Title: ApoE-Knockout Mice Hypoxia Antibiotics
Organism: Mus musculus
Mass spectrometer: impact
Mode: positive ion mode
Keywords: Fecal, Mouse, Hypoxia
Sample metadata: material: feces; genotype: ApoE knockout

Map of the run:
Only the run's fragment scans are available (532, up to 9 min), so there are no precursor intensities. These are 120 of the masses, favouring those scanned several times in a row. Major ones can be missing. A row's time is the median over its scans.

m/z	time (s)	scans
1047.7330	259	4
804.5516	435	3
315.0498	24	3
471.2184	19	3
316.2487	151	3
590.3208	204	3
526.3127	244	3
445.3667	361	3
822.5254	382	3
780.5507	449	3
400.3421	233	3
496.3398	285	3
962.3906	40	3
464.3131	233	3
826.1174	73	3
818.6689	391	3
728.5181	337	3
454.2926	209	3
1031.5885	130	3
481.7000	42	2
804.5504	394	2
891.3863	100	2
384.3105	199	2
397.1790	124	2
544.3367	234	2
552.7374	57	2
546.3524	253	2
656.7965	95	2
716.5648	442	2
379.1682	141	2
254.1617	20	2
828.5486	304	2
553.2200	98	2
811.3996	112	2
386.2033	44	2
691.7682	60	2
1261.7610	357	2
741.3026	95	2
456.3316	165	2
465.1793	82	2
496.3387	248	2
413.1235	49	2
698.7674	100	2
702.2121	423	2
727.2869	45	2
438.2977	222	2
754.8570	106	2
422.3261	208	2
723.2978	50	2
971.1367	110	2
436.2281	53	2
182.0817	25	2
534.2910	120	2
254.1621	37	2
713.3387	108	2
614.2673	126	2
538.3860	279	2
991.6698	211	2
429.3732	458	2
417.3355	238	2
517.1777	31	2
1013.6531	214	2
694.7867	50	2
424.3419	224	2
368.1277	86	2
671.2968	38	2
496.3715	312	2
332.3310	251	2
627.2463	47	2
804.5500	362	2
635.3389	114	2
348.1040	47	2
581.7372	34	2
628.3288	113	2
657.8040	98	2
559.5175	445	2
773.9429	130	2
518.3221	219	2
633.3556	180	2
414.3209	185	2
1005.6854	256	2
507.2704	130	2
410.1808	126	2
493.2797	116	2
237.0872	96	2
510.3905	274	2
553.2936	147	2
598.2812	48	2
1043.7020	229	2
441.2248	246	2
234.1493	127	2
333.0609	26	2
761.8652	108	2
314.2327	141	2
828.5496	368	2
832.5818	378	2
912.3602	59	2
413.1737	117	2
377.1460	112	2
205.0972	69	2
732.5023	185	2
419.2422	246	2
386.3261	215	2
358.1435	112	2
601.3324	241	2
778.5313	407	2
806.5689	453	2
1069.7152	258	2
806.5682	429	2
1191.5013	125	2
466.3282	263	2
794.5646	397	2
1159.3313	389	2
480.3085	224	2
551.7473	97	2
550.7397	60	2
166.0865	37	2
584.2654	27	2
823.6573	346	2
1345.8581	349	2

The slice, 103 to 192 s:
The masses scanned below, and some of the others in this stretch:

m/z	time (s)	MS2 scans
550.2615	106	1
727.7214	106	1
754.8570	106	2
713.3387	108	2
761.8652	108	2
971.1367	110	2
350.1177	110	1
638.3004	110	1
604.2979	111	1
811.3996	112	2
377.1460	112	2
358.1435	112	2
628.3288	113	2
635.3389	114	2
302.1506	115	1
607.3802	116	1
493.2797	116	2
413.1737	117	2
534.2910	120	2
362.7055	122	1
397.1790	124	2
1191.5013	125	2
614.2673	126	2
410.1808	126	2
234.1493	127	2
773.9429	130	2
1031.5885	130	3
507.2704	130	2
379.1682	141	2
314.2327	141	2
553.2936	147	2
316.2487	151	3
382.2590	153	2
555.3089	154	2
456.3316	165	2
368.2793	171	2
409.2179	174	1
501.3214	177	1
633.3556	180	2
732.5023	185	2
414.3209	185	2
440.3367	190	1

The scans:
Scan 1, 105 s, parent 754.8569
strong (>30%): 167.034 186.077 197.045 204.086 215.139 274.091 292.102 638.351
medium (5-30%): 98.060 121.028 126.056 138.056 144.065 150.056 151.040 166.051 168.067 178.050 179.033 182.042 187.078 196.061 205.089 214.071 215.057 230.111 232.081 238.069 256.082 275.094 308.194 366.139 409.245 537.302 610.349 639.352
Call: By mass alone: 144.065 C6H10NO3+, 138.056 C7H8NO2+, 126.056 C6H8NO2+.

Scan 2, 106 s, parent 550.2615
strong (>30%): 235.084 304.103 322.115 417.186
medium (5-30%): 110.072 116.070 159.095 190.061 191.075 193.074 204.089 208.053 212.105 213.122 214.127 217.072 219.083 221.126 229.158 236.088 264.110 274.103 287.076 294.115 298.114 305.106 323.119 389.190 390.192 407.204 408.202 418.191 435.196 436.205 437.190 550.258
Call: Likely formula C24H35N7O8 ([M+H]+, ion C24H36N7O8+). This scan alone may not settle the call. Confidence 0.73.
Annotated peaks:
- m/z 550.258 C24H36N7O8+ (precursor)
- m/z 437.190 C21H29N2O8+
- m/z 407.204 C18H27N6O5+
- m/z 389.190 C15H27N5O7+•
- m/z 322.115 C13H16N5O5+
- m/z 298.114 C11H16N5O5+
- m/z 294.115 C7H16N7O6+
- m/z 274.103 C10H16N3O6+
- m/z 264.110 C11H14N5O3+
- m/z 235.084 C10H11N4O3+
- m/z 229.158 C16H21O+
- m/z 193.074 C10H11NO3+•
- m/z 190.061 C9H8N3O2+
- m/z 110.072 C5H8N3+

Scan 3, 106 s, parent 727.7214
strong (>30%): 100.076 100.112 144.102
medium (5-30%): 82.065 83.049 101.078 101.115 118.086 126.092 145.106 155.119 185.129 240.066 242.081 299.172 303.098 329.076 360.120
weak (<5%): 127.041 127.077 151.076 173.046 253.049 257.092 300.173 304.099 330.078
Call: By mass alone: 155.119 C8H15N2O+, 144.102 C7H14NO2+, 126.092 C7H12NO+, 118.086 C5H12NO2+, 100.112 C6H14N+, 82.065 C5H8N+.

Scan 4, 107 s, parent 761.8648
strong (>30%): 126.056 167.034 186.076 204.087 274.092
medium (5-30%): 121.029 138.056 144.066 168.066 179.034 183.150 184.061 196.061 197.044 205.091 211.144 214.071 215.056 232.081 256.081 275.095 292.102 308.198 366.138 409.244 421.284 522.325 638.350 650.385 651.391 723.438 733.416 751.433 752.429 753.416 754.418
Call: By mass alone: 168.066 C8H10NO3+, 144.066 C6H10NO3+, 138.056 C7H8NO2+, 126.056 C6H8NO2+.

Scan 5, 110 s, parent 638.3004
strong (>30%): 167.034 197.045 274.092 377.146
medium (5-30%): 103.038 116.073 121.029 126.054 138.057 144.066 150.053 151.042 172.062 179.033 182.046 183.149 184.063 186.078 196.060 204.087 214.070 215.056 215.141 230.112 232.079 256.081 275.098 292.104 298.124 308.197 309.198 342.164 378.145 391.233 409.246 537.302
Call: By mass alone: 144.066 C6H10NO3+, 103.038 C4H7O3+.

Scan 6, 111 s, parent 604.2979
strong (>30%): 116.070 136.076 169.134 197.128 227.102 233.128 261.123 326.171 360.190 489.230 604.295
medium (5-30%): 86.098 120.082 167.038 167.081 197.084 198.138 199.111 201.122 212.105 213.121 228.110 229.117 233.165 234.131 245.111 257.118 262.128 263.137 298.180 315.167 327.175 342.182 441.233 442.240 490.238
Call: Likely beta-casochemotide-1, CC(C)C(NC(=O)C1CCCN1C(=O)C(N)Cc1ccc(O)cc1)C(=O)NC(CCC(=O)O)C(=O)N1CCCC1C(=O)O or a close isomer (C29H41N5O9, [M+H]+). Confidence 0.71.
Annotated peaks:
- m/z 604.295 C29H42N5O9+ (precursor)
- m/z 442.240 C20H34N4O7+•
- m/z 441.233 C20H33N4O7+
- m/z 342.182 C19H24N3O3+
- m/z 326.171 C15H24N3O5+
- m/z 298.180 C19H24NO2+
- m/z 261.123 C14H17N2O3+
- m/z 257.118 C16H17O3+
- m/z 245.111 C8H15N5O4+•
- m/z 233.165 C14H21N2O+
- m/z 233.128 C13H17N2O2+
- m/z 228.110 C8H14N5O3+
- m/z 213.121 C5H17N4O5+
- m/z 199.111 C12H13N3+•
- m/z 197.128 C10H17N2O2+
- m/z 197.084 C13H11NO+•
- m/z 169.134 C9H17N2O+
- m/z 167.081 C8H11N2O2+
- m/z 136.076 C8H10NO+

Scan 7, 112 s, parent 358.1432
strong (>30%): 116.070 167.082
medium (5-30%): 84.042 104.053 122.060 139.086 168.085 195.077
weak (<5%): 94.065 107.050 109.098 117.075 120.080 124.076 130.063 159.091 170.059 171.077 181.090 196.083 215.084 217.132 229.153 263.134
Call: Likely formula C15H23N3O5S ([M+H]+, ion C15H24N3O5S+). Confidence 0.83.
Annotated peaks:
- m/z 195.077 C9H11N2O3+
- m/z 167.082 C8H11N2O2+
- m/z 139.086 C7H11N2O+
- m/z 122.060 C7H8NO+
- m/z 116.070 C5H10NO2+
- m/z 104.053 C4H10NS+
Possible structures (probability):
- 0.20 CSCCC(NC(=O)C1CCC(=O)N1)C(=O)N1CCCC1C(=O)O as [M+H]+ (in silico)
- 0.04 Glu-Met-Pro, CSCCC(NC(=O)C(N)CCC(=O)O)C(=O)N1CCCC1C(=O)O as [M+H-H2O]+
- 0.76 none of these

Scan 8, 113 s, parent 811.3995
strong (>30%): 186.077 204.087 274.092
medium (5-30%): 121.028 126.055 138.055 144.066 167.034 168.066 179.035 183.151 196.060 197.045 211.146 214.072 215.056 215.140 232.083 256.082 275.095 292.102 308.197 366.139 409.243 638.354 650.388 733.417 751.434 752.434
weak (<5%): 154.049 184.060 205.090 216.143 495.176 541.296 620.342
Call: By mass alone: 168.066 C8H10NO3+, 144.066 C6H10NO3+.

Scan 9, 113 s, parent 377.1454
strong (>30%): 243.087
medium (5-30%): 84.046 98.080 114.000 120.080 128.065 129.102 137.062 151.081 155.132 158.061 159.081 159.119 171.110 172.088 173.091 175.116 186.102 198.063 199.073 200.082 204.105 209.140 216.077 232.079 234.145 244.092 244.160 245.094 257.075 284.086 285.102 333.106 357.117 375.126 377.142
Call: [M+H]+ of C17H20N4O6; best candidate, uncertain: Riboflavin, Cc1cc2nc3c(=O)[nH]c(=O)nc-3n(CC(O)C(O)C(O)CO)c2cc1C. Confidence 0.58.
Annotated peaks:
- m/z 377.142 C17H21N4O6+ (precursor)
- m/z 216.077 C11H10N3O2+
- m/z 209.140 C10H17N4O+
- m/z 200.082 C11H10N3O+
- m/z 199.073 C8H11N2O4+
- m/z 198.063 C8H10N2O4+•
- m/z 186.102 C11H12N3+
- m/z 172.088 C12H12O+•
- m/z 159.081 C11H11O+
- m/z 158.061 C10H8NO+
- m/z 129.102 C6H13N2O+
Possible structures for C17H20N4O6 [M+H]+ (probability):
- 0.58 Riboflavin, Cc1cc2nc3c(=O)[nH]c(=O)nc-3n(CC(O)C(O)C(O)CO)c2cc1C
- 0.08 Cc1ccc2c(nc3c(=O)[nH]c(=O)nc-3n2CC(O)C(O)C(O)CO)c1C
- 0.03 Cc1cc2nc3c(=O)n(O)c(=O)nc-3n(CC(O)C(O)CCO)c2cc1C (in silico)
- 0.31 none of these

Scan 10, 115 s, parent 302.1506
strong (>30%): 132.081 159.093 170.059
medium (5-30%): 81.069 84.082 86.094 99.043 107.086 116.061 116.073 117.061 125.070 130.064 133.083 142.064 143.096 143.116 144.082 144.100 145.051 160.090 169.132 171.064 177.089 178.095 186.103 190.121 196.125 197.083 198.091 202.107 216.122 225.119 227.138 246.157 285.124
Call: [M+H]+ of C16H19N3O3; a weak lead is trp-pro, NC(Cc1c[nH]c2ccccc12)C(=O)N1CCCC1C(=O)O or something close to it. Confidence 0.59. Class: Carboxylic acids and derivatives.
Annotated peaks:
- m/z 285.124 C16H17N2O3+ (loss of NH3)
- m/z 198.091 C13H12NO+
- m/z 186.103 C11H12N3+
- m/z 170.059 C11H8NO+
- m/z 159.093 C10H11N2+
- m/z 144.082 C10H10N+
- m/z 132.081 C9H10N+
- m/z 130.064 C9H8N+
- m/z 125.070 C6H9N2O+
- m/z 107.086 C8H11+
- m/z 84.082 C5H10N+
Possible structures for C16H19N3O3 [M+H]+ (probability):
- 0.47 trp-pro, NC(Cc1c[nH]c2ccccc12)C(=O)N1CCCC1C(=O)O
- 0.03 NC(Cc1cc2ccccc2[nH]1)C(=O)N1CCCC1C(=O)O
- 0.50 none of these

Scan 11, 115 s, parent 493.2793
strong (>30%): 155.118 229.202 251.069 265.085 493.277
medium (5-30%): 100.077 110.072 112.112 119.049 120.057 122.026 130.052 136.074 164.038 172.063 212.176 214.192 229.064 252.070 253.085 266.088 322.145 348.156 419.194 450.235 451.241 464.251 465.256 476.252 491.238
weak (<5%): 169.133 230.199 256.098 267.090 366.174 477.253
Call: By mass alone: 155.118 C8H15N2O+, 112.112 C7H14N+.

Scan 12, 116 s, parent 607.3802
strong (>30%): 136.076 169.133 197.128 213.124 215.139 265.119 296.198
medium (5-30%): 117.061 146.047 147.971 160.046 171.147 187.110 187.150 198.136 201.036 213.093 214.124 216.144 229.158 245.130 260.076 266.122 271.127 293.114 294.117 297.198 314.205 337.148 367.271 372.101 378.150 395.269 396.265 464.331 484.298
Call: [M+H]+ of C30H50N6O7; a weak lead is CC(C)C(NC(=O)C1CCCN1)C(=O)NC(C(=O)NC(C(=O)N1CCCC1C(=O)N1CCCC1C(=O)O)C(C)C)C(C)C or something close to it. This scan alone may not settle the call. Confidence 0.56.
Annotated peaks:
- m/z 464.331 C22H46N3O7+
- m/z 396.265 C24H34N3O2+
- m/z 395.269 C25H35N2O2+
- m/z 337.148 C10H21N6O7+
- m/z 314.205 C10H28N5O6+
- m/z 296.198 C15H26N3O3+
- m/z 271.127 C7H19N4O7+
- m/z 215.139 C10H19N2O3+
- m/z 213.124 C10H17N2O3+
- m/z 198.136 C8H16N5O+
- m/z 197.128 C10H17N2O2+
- m/z 169.133 C9H17N2O+
- m/z 146.047 C6H4N5+
- m/z 136.076 C8H10NO+

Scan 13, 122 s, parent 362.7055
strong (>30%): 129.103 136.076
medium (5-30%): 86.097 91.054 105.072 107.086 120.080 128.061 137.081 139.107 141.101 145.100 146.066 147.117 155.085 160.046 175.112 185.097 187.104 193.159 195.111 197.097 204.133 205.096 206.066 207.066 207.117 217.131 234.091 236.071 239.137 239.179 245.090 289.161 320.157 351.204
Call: By mass alone: 155.085 C12H11+, 147.117 C11H15+, 120.080 C8H10N+, 107.086 C8H11+, 91.054 C7H7+, 86.097 C5H12N+. Commonly read as 91.054 (benzyl or tropylium), though other structures fit.

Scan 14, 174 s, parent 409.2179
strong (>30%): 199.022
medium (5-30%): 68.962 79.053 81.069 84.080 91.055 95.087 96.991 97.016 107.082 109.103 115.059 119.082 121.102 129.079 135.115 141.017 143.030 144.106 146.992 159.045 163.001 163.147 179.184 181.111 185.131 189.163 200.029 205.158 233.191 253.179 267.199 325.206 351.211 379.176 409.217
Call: Best ion formula, uncertain: C20H34NaO7+. This scan alone may not settle the call. Confidence 0.76.
Annotated peaks:
- m/z 409.217 C20H34NaO7+ (precursor)
- m/z 233.191 C16H25O+
- m/z 205.158 C14H21O+
- m/z 199.022 C6H8NaO6+
- m/z 189.163 C14H21+
- m/z 159.045 C10H7O2+
- m/z 146.992 C4H3O6+
- m/z 141.017 C4H6NaO4+
- m/z 121.102 C9H13+
- m/z 96.991 C2H2NaO3+
- m/z 91.055 C7H7+
- m/z 81.069 C6H9+
Possible structures for C20H34O7 [M+Na]+ (probability):
- 0.11 CCCCCCCCCCCCCC(=O)OCC(O)C1OC(=O)C(O)=C1O
- 0.06 CCCCCCCCCCCCC(=O)COC1=C(O)C(=O)OC1C(O)CO
- 0.03 CCCCCCCCCCCCCC(=O)OC1=C(O)C(C(O)CO)OC1=O
- 0.80 none of these

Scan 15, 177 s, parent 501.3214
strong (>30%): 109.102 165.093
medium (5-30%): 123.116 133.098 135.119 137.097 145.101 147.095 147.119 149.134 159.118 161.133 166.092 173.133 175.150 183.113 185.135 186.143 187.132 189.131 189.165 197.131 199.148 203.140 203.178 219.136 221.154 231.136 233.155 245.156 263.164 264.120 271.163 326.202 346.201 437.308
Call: Best ion formula, uncertain: C30H45O6+.

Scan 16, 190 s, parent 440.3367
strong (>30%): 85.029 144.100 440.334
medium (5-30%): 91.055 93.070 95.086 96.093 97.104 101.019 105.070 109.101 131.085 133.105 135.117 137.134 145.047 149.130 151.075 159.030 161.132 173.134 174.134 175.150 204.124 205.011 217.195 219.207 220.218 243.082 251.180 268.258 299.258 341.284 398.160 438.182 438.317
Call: Best ion formula, uncertain: C25H46NO5+. Confidence 0.80.
Annotated peaks:
- m/z 440.334 C25H46NO5+ (precursor)
- m/z 341.284 C24H37O+
- m/z 299.258 C18H35O3+
- m/z 217.195 C16H25+
- m/z 204.124 C9H18NO4+
- m/z 173.134 C13H17+
- m/z 161.132 C12H17+
- m/z 151.075 C9H11O2+
- m/z 135.117 C10H15+
- m/z 131.085 C10H11+
- m/z 109.101 C8H13+
- m/z 105.070 C8H9+
- m/z 95.086 C7H11+
- m/z 93.070 C7H9+
- m/z 91.055 C7H7+
- m/z 85.029 C4H5O2+

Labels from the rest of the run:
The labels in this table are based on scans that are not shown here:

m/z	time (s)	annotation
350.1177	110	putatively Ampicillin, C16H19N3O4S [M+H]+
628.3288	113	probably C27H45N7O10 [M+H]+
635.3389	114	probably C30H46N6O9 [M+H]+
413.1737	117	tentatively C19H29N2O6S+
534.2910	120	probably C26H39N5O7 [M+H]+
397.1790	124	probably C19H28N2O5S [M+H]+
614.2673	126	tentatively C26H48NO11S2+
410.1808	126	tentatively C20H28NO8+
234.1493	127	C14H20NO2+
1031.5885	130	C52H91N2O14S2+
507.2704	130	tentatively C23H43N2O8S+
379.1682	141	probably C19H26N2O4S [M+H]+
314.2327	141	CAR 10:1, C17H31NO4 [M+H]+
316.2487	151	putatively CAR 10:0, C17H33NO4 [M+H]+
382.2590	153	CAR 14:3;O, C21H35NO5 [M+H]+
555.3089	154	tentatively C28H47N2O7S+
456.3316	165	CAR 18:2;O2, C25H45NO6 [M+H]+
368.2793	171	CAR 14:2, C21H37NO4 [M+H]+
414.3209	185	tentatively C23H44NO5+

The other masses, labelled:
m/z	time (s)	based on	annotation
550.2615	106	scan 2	probably C24H35N7O8 [M+H]+
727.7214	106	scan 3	unknown
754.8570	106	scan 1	unknown
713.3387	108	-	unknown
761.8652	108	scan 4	unknown
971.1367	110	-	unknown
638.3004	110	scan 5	unknown
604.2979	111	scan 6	likely beta-casochemotide-1 or an isomer, C29H41N5O9 [M+H]+
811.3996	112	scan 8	unknown
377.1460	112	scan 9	tentatively Riboflavin, C17H20N4O6 [M+H]+
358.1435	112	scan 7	probably C15H23N3O5S [M+H]+
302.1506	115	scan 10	tentatively trp-pro or an isomer, C16H19N3O3 [M+H]+
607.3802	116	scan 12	tentatively CC(C)C(NC(=O)C1CCCN1)C(=O)NC(C(=O)NC(C(=O)N1CCCC1C(=O)N1CCCC1C(=O)O)C(C)C)C(C)C or an isomer, C30H50N6O7 [M+H]+
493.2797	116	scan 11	unknown
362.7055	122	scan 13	unknown
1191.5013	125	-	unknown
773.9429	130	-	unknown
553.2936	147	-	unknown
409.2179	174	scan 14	tentatively C20H34NaO7+
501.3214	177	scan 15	tentatively C30H45O6+
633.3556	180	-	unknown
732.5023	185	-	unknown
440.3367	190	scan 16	tentatively C25H46NO5+